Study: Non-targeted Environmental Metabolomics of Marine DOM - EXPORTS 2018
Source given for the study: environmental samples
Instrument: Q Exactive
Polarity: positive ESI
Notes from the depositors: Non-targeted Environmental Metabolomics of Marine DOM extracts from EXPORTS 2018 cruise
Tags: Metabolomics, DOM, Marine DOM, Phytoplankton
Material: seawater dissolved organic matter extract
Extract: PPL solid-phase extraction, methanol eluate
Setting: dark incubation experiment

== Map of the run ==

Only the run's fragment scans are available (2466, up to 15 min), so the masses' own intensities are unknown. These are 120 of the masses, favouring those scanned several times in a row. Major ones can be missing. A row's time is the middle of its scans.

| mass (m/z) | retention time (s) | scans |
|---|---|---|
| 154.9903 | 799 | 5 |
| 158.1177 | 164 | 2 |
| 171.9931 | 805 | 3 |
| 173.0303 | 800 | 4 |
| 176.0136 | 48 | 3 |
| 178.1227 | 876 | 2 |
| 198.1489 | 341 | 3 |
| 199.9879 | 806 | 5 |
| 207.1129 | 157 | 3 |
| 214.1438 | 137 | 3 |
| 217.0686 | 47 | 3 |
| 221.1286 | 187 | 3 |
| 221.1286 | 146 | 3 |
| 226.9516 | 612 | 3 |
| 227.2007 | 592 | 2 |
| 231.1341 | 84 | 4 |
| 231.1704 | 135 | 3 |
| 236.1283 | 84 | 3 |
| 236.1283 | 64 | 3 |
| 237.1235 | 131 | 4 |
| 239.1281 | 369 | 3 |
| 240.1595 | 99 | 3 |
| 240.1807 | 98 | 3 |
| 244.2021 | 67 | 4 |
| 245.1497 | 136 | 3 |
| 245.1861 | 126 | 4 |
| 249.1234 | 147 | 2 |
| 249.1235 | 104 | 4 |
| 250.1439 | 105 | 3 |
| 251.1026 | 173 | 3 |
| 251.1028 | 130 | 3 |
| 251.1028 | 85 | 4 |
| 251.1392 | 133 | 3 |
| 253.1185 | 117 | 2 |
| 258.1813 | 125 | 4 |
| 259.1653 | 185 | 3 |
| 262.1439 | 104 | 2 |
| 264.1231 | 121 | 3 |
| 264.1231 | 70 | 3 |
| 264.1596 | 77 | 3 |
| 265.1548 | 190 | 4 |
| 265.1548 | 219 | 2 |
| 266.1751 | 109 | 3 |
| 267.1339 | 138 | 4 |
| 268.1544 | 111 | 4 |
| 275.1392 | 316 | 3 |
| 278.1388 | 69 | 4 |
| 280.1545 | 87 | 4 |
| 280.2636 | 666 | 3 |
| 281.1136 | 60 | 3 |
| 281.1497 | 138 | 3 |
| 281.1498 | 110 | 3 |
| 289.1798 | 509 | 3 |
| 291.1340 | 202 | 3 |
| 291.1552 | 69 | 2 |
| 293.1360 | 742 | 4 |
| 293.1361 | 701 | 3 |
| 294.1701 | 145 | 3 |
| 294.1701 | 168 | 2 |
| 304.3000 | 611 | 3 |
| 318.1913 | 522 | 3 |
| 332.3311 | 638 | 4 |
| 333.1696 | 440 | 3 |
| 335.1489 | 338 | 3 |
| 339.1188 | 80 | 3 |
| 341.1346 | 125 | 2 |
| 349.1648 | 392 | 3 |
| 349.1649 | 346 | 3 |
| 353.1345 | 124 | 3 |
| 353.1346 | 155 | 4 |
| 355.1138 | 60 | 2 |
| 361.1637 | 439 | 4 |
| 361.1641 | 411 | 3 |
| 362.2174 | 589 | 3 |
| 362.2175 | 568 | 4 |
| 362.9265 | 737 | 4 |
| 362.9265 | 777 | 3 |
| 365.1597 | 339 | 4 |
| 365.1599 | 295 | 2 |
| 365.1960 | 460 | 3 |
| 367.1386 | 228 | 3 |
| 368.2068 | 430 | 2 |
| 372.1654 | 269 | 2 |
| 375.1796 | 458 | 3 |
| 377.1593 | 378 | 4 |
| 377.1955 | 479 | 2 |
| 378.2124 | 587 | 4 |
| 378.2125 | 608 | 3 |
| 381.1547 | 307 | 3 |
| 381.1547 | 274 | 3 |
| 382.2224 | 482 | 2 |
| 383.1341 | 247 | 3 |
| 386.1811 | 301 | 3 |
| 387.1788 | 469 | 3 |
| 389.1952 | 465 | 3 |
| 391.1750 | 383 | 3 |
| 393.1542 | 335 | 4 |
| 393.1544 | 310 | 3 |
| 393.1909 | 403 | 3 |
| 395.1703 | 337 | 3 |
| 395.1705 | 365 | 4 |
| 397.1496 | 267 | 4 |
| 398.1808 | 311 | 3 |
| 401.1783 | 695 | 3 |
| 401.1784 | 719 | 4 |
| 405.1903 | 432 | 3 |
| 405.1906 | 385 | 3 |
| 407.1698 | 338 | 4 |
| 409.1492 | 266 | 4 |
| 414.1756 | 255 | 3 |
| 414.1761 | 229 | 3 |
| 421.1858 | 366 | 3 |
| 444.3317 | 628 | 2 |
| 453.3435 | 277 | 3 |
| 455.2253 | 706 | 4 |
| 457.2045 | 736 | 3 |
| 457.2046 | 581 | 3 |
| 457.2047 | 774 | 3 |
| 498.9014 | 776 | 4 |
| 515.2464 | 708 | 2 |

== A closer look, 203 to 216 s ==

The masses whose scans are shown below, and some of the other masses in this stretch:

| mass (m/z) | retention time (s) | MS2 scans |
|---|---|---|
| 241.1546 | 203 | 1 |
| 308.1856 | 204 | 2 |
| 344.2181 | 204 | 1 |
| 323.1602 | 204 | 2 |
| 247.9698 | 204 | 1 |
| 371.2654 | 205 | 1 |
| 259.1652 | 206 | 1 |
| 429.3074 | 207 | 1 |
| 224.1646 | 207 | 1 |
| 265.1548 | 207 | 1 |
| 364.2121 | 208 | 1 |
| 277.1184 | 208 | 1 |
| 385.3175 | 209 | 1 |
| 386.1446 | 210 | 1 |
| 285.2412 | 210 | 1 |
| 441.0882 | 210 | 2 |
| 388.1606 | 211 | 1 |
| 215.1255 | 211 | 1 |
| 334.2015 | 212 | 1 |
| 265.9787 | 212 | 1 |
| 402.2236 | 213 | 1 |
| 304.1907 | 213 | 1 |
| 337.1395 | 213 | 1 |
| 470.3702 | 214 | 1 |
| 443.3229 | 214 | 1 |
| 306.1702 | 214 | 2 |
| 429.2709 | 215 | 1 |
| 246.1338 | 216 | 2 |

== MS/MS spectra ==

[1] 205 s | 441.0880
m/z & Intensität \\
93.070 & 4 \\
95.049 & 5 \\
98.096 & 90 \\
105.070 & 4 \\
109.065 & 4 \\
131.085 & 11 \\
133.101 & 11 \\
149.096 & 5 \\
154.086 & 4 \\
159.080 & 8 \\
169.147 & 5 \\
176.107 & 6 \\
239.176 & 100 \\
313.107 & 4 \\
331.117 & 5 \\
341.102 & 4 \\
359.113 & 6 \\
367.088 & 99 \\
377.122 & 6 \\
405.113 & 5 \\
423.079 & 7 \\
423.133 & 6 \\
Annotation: Mass differences fit C2H2O3 to 367.088. Fragments with one fitting formula: 149.096 C10H13O+, 133.101 C10H13+, 131.085 C10H11+, 98.096 C6H12N+, 95.049 C6H7O+. No confident formula. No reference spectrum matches.

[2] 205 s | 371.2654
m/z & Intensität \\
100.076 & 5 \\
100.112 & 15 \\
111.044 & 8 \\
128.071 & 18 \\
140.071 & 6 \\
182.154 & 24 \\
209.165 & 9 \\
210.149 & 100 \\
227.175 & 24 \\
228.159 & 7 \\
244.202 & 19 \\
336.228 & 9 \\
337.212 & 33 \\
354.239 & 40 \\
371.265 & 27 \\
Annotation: Likely N'-[6-[(6-amino-6-oxohexanoyl)amino]hexyl]hexanediamide, NC(=O)CCCCC(=O)NCCCCCCNC(=O)CCCCC(N)=O (C18H34N4O4, [M+H]+).
Candidates for C18H34N4O4 [M+H]+, with the chance of each: N'-[6-[(6-amino-6-oxohexanoyl)amino]hexyl]hexanediamide, NC(=O)CCCCC(=O)NCCCCCCNC(=O)CCCCC(N)=O (0.76); something else (0.24)
Peak assignments: 100.076 C5H10NO+ from *CCCCC(N)=O; 100.112 C6H14N+; 111.044 C6H7O2+; 128.071 C6H10NO2+ from *C(=O)CCCCC(N)=O; 140.071 C7H10NO2+; 182.154 C11H20NO+; 209.165 C12H21N2O+; 210.149 C12H20NO2+; 227.175 C12H23N2O2+ from *CCCCCCNC(=O)CCCCC(N)=O; 228.159 C12H22NO3+; 244.202 C12H26N3O2+ from *NCCCCCCNC(=O)CCCCC(N)=O; 336.228 C18H30N3O3+; 354.239 C18H32N3O4+; 371.265 precursor

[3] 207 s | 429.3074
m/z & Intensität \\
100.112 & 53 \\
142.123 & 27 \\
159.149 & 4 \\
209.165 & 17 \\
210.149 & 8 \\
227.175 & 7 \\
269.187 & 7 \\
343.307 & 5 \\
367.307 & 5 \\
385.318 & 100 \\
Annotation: Likely formula C21H40N4O5 ([M+H]+, ion C21H41N4O5+).
Peak assignments: 100.112 C6H14N+; 142.123 C8H16NO+; 159.149 C8H19N2O+; 209.165 C12H21N2O+; 210.149 C12H20NO2+; 227.175 C12H23N2O2+; 269.187 C14H25N2O3+; 343.307 C18H39N4O2+; 367.307 C20H39N4O2+; 385.318 C20H41N4O3+

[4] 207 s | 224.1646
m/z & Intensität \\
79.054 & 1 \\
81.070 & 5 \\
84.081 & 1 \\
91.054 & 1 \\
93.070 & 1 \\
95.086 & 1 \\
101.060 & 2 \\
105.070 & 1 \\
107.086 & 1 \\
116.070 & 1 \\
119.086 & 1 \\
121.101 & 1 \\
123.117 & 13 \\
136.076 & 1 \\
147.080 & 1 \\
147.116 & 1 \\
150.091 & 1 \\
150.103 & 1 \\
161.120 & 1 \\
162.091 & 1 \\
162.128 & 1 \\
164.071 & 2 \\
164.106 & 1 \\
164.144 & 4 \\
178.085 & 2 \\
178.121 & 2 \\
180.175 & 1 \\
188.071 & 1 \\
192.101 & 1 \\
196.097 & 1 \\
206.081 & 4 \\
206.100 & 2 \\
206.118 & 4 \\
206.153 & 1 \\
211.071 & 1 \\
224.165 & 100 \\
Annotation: Best ion formula, uncertain: C13H22NO2+.
Peak assignments: 79.054 C6H7+; 81.070 C6H9+; 84.081 C5H10N+; 91.054 C7H7+; 93.070 C7H9+; 95.086 C7H11+; 101.060 C5H9O2+; 105.070 C8H9+; 107.086 C8H11+; 116.070 C5H10NO2+; 119.086 C9H11+; 121.101 C9H13+; 123.117 C9H15+; 136.076 C8H10NO+; 147.080 C10H11O+; 147.116 C11H15+; 150.091 C9H12NO+; 162.091 C10H12NO+; 162.128 C11H16N+; 164.106 C10H14NO+; 164.144 C11H18N+; 180.175 C12H22N+; 224.165 precursor

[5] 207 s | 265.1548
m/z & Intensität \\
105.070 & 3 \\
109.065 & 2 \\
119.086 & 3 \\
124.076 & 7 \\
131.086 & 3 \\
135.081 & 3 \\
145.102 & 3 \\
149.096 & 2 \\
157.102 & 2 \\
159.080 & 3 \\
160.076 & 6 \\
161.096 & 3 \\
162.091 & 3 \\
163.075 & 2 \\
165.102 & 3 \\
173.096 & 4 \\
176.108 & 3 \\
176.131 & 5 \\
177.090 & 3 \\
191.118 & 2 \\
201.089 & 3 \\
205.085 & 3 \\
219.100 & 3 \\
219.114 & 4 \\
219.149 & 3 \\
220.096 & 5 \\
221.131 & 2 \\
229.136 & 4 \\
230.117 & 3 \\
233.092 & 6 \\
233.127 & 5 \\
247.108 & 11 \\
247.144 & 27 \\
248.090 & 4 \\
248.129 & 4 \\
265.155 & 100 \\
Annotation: Ion formula C14H21N2O3+; adduct and structure open.
Peak assignments: 105.070 C8H9+; 109.065 C7H9O+; 119.086 C9H11+; 124.076 C7H10NO+; 131.086 C10H11+; 135.081 C9H11O+; 145.102 C11H13+; 149.096 C10H13O+; 157.102 C12H13+; 159.080 C11H11O+; 160.076 C10H10NO+; 161.096 C11H13O+; 162.091 C10H12NO+; 163.075 C10H11O2+; 165.102 C9H13N2O+; 173.096 C12H13O+; 176.108 C11H14NO+; 176.131 C11H16N2+•; 191.118 C11H15N2O+; 205.085 C12H13O3+; 219.149 C13H19N2O+; 220.096 C12H14NO3+; 230.117 C14H16NO2+; 247.144 C14H19N2O2+; 248.129 C14H18NO3+; 265.155 precursor

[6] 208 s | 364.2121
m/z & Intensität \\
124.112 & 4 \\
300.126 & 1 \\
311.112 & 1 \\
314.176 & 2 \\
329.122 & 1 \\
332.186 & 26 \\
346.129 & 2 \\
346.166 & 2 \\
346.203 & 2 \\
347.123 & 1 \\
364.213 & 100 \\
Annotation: Likely formula C20H29NO5 ([M+H]+, ion C20H30NO5+).
Peak assignments: 124.112 C8H14N+; 332.186 C19H26NO4+; 364.213 precursor

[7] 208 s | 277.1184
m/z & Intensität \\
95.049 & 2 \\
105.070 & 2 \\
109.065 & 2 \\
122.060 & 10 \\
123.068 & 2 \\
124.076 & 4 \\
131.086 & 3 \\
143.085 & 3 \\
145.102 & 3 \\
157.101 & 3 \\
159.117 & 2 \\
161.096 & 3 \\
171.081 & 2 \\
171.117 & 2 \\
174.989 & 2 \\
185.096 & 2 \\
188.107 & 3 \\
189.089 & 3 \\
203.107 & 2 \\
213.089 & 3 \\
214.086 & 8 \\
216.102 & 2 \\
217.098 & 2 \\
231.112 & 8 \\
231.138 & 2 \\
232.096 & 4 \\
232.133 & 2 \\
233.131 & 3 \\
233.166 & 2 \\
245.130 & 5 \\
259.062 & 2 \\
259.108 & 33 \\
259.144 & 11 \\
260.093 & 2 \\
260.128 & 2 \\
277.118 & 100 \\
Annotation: Likely formula C14H16N2O4 ([M+H]+, ion C14H17N2O4+).
Peak assignments: 95.049 C6H7O+; 105.070 C8H9+; 109.065 C7H9O+; 122.060 C7H8NO+; 124.076 C7H10NO+; 131.086 C10H11+; 143.085 C11H11+; 145.102 C11H13+; 157.101 C12H13+; 159.117 C12H15+; 161.096 C11H13O+; 171.081 C12H11O+; 171.117 C13H15+; 185.096 C13H13O+; 188.107 C12H14NO+; 203.107 C13H15O2+; 214.086 C13H12NO2+; 216.102 C13H14NO2+; 217.098 C12H13N2O2+; 231.112 C13H15N2O2+; 259.108 C14H15N2O3+; 260.093 C14H14NO4+; 277.118 precursor

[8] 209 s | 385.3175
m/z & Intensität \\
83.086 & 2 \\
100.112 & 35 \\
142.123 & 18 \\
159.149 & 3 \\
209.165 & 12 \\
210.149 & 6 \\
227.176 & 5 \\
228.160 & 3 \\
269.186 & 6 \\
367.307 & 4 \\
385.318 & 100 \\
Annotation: Ion formula C20H41N4O3+; adduct and structure open.
Peak assignments: 83.086 C6H11+; 100.112 C6H14N+; 142.123 C8H16NO+; 159.149 C8H19N2O+; 209.165 C12H21N2O+; 210.149 C12H20NO2+; 227.176 C12H23N2O2+; 228.160 C12H22NO3+; 269.186 C14H25N2O3+; 367.307 C20H39N4O2+; 385.318 precursor

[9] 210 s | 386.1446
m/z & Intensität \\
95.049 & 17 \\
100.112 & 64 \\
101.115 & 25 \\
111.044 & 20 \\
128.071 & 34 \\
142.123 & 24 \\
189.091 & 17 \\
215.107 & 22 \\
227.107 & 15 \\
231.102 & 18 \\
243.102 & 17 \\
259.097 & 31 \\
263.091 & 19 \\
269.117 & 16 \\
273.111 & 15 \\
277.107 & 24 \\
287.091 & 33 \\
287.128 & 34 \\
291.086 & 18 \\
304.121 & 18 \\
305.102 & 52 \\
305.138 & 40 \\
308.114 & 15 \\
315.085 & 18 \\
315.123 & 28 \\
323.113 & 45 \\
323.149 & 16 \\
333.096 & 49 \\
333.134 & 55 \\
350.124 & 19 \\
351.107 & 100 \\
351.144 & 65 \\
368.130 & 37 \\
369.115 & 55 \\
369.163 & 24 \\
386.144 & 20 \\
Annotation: Ion formula C17H24NO9+; adduct and structure open.
Peak assignments: 95.049 C6H7O+; 111.044 C6H7O2+; 189.091 C12H13O2+; 215.107 C14H15O2+; 227.107 C15H15O2+; 231.102 C14H15O3+; 243.102 C15H15O3+; 259.097 C15H15O4+; 263.091 C14H15O5+; 273.111 C16H17O4+; 277.107 C15H17O5+; 287.091 C16H15O5+; 291.086 C15H15O6+; 305.102 C16H17O6+; 308.114 C15H18NO6+; 323.113 C16H19O7+; 333.096 C17H17O7+; 350.124 C17H20NO7+; 351.107 C17H19O8+; 386.144 precursor

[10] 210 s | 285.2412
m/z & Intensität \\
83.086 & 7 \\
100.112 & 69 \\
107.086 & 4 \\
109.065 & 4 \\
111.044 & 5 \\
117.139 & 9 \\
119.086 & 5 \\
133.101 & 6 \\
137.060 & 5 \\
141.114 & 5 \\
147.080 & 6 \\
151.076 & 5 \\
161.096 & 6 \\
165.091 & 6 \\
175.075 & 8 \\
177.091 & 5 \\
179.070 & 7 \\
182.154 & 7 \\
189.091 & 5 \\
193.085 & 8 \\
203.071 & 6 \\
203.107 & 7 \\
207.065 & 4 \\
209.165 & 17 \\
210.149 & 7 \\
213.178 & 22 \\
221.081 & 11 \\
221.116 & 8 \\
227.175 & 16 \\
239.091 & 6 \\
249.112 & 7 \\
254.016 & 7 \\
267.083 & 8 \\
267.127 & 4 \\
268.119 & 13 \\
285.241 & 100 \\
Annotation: Fragments with one fitting formula: 83.086 C6H11+. No confident formula. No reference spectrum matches.

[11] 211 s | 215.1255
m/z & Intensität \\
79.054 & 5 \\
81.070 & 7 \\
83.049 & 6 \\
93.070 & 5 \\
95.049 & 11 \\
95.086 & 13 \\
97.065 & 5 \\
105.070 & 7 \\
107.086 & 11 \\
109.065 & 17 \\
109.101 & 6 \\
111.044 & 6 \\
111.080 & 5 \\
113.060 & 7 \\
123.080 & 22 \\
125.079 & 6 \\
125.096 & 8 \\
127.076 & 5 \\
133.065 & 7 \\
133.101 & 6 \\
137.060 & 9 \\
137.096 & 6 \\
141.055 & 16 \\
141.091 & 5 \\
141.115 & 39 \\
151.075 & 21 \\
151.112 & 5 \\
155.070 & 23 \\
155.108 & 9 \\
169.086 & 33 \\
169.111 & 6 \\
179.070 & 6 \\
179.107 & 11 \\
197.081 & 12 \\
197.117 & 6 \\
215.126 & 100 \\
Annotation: Ion formula C9H20NaO4+; adduct and structure open. Another ion of the same compound would help confirm this.

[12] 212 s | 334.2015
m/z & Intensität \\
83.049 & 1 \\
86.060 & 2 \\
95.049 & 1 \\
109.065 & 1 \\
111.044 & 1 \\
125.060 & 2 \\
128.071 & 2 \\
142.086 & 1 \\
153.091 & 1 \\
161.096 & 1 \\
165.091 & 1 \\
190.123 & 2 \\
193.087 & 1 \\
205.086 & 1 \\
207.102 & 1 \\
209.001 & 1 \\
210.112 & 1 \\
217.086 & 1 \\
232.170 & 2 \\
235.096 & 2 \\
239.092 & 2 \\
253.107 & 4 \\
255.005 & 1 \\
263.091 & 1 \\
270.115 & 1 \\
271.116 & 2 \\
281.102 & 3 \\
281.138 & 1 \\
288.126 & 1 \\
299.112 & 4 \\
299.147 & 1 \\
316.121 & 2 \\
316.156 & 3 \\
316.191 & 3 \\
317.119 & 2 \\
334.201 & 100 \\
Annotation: Best ion formula, uncertain: C19H28NO4+.
Peak assignments: 83.049 C5H7O+; 86.060 C4H8NO+; 95.049 C6H7O+; 109.065 C7H9O+; 111.044 C6H7O2+; 125.060 C7H9O2+; 128.071 C6H10NO2+; 142.086 C7H12NO2+; 153.091 C9H13O2+; 161.096 C11H13O+; 165.091 C10H13O2+; 190.123 C12H16NO+; 193.087 C11H13O3+; 205.086 C12H13O3+; 207.102 C12H15O3+; 210.112 C11H16NO3+; 217.086 C13H13O3+; 232.170 C15H22NO+; 235.096 C13H15O4+; 316.191 C19H26NO3+; 334.201 precursor

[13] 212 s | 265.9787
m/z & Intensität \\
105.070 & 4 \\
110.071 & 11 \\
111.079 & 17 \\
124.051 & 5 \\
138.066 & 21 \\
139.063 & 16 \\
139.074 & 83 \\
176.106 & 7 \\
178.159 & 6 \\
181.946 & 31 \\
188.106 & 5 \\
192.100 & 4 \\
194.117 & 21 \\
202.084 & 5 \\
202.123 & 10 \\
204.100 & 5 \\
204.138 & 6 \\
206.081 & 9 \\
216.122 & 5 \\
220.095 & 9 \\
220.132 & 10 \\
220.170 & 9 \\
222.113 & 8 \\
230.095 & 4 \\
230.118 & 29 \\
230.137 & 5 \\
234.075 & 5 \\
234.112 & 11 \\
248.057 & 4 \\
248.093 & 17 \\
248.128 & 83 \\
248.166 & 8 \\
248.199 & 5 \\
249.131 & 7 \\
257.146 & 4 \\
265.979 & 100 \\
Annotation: No confident formula. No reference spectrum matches.

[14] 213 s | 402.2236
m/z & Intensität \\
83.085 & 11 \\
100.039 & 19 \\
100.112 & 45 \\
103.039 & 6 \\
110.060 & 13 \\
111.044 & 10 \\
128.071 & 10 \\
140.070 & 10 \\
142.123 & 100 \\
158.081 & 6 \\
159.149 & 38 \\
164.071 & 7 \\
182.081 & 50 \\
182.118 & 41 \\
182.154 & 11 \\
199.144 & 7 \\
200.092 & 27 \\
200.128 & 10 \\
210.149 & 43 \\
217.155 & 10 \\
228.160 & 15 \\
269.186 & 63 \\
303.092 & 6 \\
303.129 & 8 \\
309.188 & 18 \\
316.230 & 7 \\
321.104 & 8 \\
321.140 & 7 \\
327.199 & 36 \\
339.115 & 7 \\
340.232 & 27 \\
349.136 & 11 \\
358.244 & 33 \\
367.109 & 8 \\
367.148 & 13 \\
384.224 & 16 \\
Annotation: Fragments with one fitting formula: 159.149 C8H19N2O+, 158.081 C7H12NO3+, 142.123 C8H16NO+, 140.070 C7H10NO2+, 128.071 C6H10NO2+, 111.044 C6H7O2+, 110.060 C6H8NO+, 103.039 C4H7O3+, 100.112 C6H14N+, 100.039 C4H6NO2+. Ranked ion formulas (unconfirmed): C18H32N3O7+, score 0.35. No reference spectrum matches.

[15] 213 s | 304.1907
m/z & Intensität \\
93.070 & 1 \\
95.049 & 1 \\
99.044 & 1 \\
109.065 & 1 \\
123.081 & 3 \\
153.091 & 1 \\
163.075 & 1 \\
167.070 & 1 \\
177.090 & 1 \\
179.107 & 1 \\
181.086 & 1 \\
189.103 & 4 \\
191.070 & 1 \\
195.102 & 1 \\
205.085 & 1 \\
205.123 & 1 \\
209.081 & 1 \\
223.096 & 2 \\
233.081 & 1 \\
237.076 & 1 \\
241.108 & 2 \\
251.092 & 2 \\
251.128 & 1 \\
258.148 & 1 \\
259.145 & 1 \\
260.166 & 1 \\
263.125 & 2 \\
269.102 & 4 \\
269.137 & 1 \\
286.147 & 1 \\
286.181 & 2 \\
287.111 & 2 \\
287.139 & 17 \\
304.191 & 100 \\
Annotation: Best ion formula, uncertain: C18H26NO3+.

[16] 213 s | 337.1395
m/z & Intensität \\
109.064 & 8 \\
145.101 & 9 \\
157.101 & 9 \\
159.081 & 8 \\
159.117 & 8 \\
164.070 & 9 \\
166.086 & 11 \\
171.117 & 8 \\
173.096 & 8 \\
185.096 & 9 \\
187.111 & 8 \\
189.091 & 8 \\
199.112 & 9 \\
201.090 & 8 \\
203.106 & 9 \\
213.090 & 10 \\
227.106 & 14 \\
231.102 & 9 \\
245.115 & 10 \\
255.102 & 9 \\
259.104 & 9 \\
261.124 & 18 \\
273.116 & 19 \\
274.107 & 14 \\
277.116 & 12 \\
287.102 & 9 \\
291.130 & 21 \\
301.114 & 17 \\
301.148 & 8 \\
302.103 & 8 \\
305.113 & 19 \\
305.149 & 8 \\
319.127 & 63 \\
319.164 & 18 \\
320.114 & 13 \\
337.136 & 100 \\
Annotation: Mass differences fit NH3 to 320.114, CH4O to 305.113, H2O + NH3 to 302.103. Fragments with one fitting formula: 171.117 C13H15+, 166.086 C9H12NO2+, 159.117 C12H15+, 157.101 C12H13+, 145.101 C11H13+, 109.064 C7H9O+. No confident formula. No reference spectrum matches.

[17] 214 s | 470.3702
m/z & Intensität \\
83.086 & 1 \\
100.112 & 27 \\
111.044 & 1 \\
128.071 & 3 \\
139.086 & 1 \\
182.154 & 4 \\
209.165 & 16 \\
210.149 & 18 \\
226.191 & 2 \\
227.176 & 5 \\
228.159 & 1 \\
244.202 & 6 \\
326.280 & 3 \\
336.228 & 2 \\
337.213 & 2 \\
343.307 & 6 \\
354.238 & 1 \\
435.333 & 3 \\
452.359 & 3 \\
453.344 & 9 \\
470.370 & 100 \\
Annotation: Likely formula C24H47N5O4 ([M+H]+, ion C24H48N5O4+).
Peak assignments: 83.086 C6H11+; 100.112 C6H14N+; 111.044 C6H7O2+; 128.071 C6H10NO2+; 139.086 C7H11N2O+; 182.154 C11H20NO+; 209.165 C12H21N2O+; 210.149 C12H20NO2+; 226.191 C12H24N3O+; 227.176 C12H23N2O2+; 228.159 C12H22NO3+; 244.202 C12H26N3O2+; 326.280 C18H36N3O2+; 343.307 C18H39N4O2+; 354.238 C18H32N3O4+; 435.333 C24H43N4O3+; 452.359 C24H46N5O3+; 453.344 C24H45N4O4+; 470.370 precursor

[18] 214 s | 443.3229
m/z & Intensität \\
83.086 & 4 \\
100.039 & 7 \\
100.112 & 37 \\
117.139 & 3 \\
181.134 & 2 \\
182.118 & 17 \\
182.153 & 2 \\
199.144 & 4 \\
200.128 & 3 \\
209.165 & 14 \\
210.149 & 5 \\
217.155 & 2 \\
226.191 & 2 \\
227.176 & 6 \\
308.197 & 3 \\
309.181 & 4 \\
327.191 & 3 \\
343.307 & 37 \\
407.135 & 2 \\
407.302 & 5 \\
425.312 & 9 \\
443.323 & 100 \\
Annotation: Likely formula C22H42N4O5 ([M+H]+, ion C22H43N4O5+).
Candidates for C22H42N4O5 [M+H]+, with the chance of each: NCCCCCCNC(=O)CCCCC(=O)NCCCCCCNC(=O)CCC(=O)O (in silico) (0.15); something else (0.85)
Peak assignments: 83.086 C6H11+; 100.039 C4H6NO2+; 100.112 C6H14N+; 117.139 C6H17N2+; 181.134 C10H17N2O+; 182.118 C10H16NO2+; 199.144 C10H19N2O2+; 200.128 C10H18NO3+; 209.165 C12H21N2O+; 210.149 C12H20NO2+; 217.155 C10H21N2O3+; 226.191 C12H24N3O+; 227.176 C12H23N2O2+; 327.191 C16H27N2O5+; 343.307 C18H39N4O2+; 407.302 C22H39N4O3+; 425.312 C22H41N4O4+; 443.323 precursor

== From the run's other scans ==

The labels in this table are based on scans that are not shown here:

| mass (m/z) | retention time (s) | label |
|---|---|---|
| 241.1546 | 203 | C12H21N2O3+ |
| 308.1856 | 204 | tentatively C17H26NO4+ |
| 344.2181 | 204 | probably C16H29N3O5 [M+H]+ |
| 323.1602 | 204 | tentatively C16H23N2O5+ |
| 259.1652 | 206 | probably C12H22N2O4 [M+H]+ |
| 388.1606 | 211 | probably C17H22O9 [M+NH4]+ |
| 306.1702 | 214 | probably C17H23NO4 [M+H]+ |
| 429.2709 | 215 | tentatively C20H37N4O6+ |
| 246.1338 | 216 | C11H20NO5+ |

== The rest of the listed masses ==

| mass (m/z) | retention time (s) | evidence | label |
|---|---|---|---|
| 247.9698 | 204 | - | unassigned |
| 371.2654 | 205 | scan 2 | likely N'-[6-[(6-amino-6-oxohexanoyl)amino]hexyl]hexanediamide, C18H34N4O4 [M+H]+, usually a lab contaminant |
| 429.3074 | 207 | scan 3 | probably C21H40N4O5 [M+H]+ |
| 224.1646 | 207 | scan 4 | tentatively C13H22NO2+ |
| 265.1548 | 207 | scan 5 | C14H21N2O3+ |
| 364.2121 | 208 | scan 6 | probably C20H29NO5 [M+H]+ |
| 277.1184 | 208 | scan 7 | probably C14H16N2O4 [M+H]+ |
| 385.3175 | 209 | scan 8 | C20H41N4O3+ |
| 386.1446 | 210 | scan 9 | C17H24NO9+ |
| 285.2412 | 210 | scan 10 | unassigned |
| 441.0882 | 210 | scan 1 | unassigned |
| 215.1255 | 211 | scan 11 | probably C9H20NaO4+ |
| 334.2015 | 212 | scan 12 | tentatively C19H28NO4+ |
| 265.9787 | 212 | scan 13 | unassigned |
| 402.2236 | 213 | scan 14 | unassigned |
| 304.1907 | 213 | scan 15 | tentatively C18H26NO3+ |
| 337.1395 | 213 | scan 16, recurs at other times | unassigned (perhaps background, or a peak's tail) |
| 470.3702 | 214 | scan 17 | probably C24H47N5O4 [M+H]+ |
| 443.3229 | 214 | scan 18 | probably C22H42N4O5 [M+H]+ |